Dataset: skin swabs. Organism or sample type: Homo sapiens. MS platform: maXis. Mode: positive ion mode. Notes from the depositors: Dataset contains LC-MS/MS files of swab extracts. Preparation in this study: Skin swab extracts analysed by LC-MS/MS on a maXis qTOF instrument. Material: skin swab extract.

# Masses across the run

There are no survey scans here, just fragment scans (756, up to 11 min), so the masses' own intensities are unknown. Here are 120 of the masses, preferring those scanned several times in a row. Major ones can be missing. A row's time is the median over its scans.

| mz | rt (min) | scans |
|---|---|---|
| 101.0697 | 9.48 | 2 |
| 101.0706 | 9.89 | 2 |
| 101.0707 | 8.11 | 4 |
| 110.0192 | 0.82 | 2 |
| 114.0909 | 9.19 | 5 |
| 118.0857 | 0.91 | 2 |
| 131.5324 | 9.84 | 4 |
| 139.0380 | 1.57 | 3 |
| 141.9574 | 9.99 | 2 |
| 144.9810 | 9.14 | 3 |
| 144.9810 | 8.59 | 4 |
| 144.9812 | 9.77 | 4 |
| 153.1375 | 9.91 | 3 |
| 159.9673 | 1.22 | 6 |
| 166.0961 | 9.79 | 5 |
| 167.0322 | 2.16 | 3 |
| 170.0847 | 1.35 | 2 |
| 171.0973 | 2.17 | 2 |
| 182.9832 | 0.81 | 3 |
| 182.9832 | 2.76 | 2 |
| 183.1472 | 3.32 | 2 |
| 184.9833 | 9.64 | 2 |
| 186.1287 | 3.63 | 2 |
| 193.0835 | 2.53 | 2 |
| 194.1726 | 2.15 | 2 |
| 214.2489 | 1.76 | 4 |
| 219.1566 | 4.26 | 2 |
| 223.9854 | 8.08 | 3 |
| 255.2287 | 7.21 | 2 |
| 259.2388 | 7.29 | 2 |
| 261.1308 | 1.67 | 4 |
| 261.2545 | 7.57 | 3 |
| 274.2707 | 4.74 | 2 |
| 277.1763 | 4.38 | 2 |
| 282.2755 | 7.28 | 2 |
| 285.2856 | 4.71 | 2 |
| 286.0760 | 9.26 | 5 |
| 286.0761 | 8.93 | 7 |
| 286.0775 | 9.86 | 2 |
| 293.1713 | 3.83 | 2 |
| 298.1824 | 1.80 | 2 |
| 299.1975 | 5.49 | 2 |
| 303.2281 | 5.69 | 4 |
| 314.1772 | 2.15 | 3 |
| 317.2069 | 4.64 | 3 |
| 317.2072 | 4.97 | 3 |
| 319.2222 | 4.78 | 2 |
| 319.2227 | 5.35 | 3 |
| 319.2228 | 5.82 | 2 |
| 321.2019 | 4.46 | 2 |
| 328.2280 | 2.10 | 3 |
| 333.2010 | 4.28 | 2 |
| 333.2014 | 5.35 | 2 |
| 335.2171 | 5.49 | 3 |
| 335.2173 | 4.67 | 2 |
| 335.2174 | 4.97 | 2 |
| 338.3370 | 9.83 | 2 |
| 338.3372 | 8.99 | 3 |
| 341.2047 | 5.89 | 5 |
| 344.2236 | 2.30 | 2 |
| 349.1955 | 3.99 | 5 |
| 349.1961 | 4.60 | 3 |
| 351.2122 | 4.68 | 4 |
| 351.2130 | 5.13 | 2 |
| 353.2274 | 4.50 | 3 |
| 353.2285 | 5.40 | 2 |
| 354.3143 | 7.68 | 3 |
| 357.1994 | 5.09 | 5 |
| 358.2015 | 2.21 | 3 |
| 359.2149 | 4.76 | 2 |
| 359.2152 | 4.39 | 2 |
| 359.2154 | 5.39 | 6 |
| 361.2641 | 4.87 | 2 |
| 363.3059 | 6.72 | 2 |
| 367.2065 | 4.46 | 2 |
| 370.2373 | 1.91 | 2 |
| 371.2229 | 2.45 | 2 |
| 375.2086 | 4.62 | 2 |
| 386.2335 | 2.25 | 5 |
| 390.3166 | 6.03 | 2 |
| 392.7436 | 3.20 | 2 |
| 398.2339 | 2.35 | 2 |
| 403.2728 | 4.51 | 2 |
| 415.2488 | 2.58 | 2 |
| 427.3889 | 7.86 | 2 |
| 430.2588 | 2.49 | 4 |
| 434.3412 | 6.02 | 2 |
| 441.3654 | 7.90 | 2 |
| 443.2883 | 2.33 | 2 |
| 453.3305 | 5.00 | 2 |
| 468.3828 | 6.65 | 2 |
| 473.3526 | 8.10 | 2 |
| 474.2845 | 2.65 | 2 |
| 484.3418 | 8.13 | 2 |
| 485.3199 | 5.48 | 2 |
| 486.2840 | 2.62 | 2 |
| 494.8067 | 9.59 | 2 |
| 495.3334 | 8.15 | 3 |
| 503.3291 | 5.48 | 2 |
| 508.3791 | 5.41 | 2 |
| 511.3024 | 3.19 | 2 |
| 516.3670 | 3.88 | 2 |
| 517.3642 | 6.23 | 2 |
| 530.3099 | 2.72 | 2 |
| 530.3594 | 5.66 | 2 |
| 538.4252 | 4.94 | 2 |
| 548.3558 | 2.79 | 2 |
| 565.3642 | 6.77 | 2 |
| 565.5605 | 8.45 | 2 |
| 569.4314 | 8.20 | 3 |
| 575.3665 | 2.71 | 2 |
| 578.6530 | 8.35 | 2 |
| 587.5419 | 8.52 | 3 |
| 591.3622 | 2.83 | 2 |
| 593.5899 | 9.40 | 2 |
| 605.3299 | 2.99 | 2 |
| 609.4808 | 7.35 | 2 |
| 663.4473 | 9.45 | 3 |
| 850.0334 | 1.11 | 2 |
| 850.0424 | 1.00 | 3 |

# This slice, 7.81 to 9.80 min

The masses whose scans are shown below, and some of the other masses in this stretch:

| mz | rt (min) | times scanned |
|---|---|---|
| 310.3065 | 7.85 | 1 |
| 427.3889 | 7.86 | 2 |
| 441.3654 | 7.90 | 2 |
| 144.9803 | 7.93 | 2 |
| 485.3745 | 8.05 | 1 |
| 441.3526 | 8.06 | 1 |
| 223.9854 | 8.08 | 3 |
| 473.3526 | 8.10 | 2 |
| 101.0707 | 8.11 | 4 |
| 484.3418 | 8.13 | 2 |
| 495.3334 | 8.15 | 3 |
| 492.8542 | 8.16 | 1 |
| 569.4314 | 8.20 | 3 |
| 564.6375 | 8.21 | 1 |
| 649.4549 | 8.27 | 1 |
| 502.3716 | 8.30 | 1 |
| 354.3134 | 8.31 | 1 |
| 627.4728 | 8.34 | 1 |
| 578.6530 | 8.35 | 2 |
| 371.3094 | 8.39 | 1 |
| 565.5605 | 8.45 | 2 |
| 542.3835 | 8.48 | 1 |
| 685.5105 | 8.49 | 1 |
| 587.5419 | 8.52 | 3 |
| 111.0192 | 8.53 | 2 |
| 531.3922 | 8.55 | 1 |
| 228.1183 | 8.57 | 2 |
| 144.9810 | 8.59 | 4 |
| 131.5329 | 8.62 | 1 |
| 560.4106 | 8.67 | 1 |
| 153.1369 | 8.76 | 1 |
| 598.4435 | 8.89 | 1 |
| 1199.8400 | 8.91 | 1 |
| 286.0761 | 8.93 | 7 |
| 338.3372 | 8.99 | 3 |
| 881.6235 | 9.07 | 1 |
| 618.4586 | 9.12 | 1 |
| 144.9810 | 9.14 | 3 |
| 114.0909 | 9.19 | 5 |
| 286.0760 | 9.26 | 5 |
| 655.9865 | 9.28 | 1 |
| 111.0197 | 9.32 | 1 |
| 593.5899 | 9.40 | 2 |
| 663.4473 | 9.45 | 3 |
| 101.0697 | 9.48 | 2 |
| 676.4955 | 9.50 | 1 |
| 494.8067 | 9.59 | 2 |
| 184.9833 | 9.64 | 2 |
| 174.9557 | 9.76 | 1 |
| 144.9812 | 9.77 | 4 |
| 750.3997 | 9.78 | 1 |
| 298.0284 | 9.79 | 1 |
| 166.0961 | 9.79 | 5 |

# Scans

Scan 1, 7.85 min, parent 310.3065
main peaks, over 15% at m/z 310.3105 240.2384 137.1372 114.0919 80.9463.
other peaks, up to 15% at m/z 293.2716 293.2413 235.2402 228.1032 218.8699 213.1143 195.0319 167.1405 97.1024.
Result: Ion formula probably C20H40NO+. This scan alone may not settle the call.

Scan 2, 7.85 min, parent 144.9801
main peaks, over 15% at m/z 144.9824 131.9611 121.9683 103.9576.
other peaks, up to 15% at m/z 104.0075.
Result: Likely inorganic or metal-containing ion.

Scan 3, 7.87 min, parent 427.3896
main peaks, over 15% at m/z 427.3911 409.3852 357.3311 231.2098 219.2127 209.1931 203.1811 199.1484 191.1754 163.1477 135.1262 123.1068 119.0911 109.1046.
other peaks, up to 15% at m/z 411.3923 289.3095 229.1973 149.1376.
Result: Composition C30H51O+; not identified further. This scan alone may not settle the call.

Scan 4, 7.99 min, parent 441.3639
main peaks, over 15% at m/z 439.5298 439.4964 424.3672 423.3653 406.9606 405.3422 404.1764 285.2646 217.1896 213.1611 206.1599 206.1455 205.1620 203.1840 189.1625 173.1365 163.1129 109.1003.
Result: Losses from the precursor: 2 H2O to 405.3422.

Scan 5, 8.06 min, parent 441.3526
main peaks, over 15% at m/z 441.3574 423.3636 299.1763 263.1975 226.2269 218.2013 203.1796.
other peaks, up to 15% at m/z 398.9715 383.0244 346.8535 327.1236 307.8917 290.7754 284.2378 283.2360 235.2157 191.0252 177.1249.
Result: Ion formula probably C24H50NaO5+. Another ion of the same compound would help confirm this.

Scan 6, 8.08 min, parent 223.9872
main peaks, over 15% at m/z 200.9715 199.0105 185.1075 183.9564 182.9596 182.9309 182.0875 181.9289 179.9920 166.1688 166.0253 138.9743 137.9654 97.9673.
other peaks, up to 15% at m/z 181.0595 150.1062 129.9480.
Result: Likely inorganic or metal-containing ion. This scan alone may not settle the call.

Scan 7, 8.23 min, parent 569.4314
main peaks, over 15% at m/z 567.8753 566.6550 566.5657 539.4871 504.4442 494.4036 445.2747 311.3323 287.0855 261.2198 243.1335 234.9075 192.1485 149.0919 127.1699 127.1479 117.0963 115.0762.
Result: Losses from the precursor: C2H5NO2 to 494.4036. Fragments with one fitting formula: 127.1479 C9H19+.

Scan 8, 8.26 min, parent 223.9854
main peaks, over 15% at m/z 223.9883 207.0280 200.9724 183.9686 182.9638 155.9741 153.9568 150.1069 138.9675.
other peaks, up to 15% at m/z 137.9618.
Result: Likely inorganic or metal-containing ion. This scan alone may not settle the call.

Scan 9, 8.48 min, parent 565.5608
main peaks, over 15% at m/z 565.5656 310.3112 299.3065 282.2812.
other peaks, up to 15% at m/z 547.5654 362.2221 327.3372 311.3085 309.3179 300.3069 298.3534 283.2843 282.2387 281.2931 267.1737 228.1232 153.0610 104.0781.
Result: [M+H]+ of C36H72N2O2; a weak lead is N-[2-(hexadecanoylamino)ethyl]octadecanamide, CCCCCCCCCCCCCCCCCC(=O)NCCNC(=O)CCCCCCCCCCCCCCC or something close to it. This scan alone may not settle the call.
Peaks: m/z 565.5656 precursor; m/z 327.3372 C20H43N2O+; m/z 311.3085 C19H39N2O+; m/z 310.3112 C20H40NO+; m/z 309.3179 C21H41O+; m/z 299.3065 C18H39N2O+; m/z 282.2812 C18H36NO+; m/z 281.2931 C18H37N2+

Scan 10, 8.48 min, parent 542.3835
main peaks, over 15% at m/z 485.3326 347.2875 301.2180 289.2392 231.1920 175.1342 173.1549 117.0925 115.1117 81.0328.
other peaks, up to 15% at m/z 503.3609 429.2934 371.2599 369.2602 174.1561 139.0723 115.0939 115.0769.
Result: Fragments with one fitting formula: 117.0925 C6H13O2+, 115.0769 C6H11O2+.

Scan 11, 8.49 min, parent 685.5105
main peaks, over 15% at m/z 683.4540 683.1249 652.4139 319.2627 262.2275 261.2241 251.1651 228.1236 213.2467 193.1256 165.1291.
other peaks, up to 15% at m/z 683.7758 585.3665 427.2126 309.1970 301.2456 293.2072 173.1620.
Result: Fragments with one fitting formula: 165.1291 C11H17O+.

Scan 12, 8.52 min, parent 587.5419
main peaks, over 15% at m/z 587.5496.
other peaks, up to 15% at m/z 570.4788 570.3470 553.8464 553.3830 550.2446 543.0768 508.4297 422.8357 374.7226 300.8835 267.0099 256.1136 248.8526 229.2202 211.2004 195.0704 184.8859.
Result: Elutes with scan 9, and the two masses fit one molecule, C36H72N2O2, as [M+H]+ there and [M+Na]+ here. So this ion is probably C36H72N2NaO2+.

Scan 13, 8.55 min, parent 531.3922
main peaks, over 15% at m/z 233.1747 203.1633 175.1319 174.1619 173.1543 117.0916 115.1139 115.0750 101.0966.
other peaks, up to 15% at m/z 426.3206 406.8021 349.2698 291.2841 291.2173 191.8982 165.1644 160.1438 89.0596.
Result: Fragments with one fitting formula: 174.1619 C8H20N3O+, 165.1644 C12H21+, 160.1438 C7H18N3O+, 89.0596 C4H9O2+.

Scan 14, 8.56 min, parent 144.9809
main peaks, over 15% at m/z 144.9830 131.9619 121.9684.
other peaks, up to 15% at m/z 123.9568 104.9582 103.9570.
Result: Likely inorganic or metal-containing ion.

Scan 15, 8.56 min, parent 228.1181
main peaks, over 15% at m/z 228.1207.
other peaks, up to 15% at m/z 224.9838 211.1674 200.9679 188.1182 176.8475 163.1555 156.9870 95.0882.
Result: Composition C9H19NNaO4+; not identified further. Another ion of the same compound would help confirm this.

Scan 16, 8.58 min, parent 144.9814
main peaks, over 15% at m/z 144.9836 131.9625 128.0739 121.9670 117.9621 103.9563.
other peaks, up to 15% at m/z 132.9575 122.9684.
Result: Likely inorganic or metal-containing ion.

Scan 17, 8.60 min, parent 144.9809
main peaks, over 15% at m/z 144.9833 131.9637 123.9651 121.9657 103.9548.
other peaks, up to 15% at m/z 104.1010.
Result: Likely inorganic or metal-containing ion.

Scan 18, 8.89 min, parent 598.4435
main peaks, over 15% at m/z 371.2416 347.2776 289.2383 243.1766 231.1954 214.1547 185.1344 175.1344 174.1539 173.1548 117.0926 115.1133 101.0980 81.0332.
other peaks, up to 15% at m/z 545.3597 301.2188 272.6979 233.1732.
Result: Fragments with one fitting formula: 117.0926 C6H13O2+, 115.1133 C7H15O+. Candidate ion formulas, none certain: C37H60NO5+ 0.19.

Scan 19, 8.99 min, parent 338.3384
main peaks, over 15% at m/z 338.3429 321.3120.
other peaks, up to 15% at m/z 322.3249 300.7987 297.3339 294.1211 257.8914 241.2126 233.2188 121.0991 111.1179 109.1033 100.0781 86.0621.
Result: Ion formula probably C22H44NO+. This scan alone may not settle the call.

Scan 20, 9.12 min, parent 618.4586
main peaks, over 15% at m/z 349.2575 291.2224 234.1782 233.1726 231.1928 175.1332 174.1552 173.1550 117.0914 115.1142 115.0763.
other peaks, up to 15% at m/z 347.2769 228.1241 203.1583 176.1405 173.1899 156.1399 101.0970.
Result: Fragments with one fitting formula: 173.1899 C11H25O+, 156.1399 C9H18NO+.

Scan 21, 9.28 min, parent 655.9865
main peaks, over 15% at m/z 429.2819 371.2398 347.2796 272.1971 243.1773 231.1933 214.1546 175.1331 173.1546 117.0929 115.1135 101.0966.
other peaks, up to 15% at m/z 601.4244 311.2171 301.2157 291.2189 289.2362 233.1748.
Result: Fragments with one fitting formula: 115.1135 C7H15O+.

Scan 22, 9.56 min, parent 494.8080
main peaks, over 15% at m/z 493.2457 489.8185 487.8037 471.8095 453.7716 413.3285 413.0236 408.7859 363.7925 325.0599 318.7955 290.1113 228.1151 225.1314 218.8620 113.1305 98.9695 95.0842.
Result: Fragments with one fitting formula: 113.1305 C8H17+.

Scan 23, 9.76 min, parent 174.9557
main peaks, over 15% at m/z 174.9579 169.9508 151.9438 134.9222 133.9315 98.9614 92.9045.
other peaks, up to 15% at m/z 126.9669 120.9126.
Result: Likely inorganic or metal-containing ion.

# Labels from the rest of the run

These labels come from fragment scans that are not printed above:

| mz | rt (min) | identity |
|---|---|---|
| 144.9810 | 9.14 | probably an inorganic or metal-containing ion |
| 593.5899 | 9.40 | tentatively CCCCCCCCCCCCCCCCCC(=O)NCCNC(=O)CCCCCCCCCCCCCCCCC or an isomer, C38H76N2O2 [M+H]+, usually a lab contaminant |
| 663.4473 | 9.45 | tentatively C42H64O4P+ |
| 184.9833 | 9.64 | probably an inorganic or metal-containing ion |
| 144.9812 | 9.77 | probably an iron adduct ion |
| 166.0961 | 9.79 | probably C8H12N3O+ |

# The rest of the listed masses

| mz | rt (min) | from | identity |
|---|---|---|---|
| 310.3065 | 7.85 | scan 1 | tentatively C20H40NO+ |
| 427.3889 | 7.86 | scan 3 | probably C30H51O+ |
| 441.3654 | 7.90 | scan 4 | unassigned |
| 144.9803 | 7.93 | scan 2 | probably an inorganic or metal-containing ion |
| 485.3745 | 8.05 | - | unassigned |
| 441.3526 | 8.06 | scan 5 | tentatively C24H50NaO5+ |
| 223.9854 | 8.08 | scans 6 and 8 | probably an inorganic or metal-containing ion |
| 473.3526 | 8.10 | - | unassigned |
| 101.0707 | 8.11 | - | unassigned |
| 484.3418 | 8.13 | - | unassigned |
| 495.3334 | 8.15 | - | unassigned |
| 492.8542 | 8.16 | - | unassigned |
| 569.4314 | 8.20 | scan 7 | unassigned |
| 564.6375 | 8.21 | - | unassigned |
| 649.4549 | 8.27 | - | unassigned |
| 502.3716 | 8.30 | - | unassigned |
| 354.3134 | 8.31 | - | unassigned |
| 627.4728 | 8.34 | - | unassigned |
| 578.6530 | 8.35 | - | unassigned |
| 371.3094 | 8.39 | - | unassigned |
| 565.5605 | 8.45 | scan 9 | tentatively N-[2-(hexadecanoylamino)ethyl]octadecanamide or an isomer, C36H72N2O2 [M+H]+, usually a lab contaminant |
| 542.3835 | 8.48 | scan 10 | unassigned |
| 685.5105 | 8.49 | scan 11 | unassigned |
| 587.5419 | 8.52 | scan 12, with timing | probably [M+Na]+ of the molecule that gives 565.5605 (tentatively N-[2-(hexadecanoylamino)ethyl]octadecanamide or an isomer), usually a lab contaminant |
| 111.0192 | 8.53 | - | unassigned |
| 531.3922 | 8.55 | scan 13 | unassigned |
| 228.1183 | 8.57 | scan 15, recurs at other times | probably C9H19NNaO4+ (perhaps background, or a peak's tail) |
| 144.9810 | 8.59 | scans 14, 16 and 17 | probably an inorganic or metal-containing ion |
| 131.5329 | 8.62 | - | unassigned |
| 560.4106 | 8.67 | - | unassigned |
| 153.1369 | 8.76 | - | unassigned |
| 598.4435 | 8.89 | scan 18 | unassigned |
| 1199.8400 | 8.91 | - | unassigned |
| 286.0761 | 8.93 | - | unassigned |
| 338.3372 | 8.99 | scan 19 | tentatively C22H44NO+ |
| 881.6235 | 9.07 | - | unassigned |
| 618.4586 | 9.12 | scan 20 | unassigned |
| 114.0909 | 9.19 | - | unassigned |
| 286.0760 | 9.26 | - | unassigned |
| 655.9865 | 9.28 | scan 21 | unassigned |
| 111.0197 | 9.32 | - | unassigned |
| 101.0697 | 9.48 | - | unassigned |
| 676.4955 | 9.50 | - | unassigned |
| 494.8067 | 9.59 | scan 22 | unassigned |
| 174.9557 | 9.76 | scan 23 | probably an inorganic or metal-containing ion |
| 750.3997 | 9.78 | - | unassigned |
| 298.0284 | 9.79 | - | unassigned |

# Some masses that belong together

- At 8.45 min, 2 masses probably come from one molecule, tentatively N-[2-(hexadecanoylamino)ethyl]octadecanamide or an isomer (C36H72N2O2), usually a lab contaminant: 565.5605 [M+H]+ and 587.5419 [M+Na]+.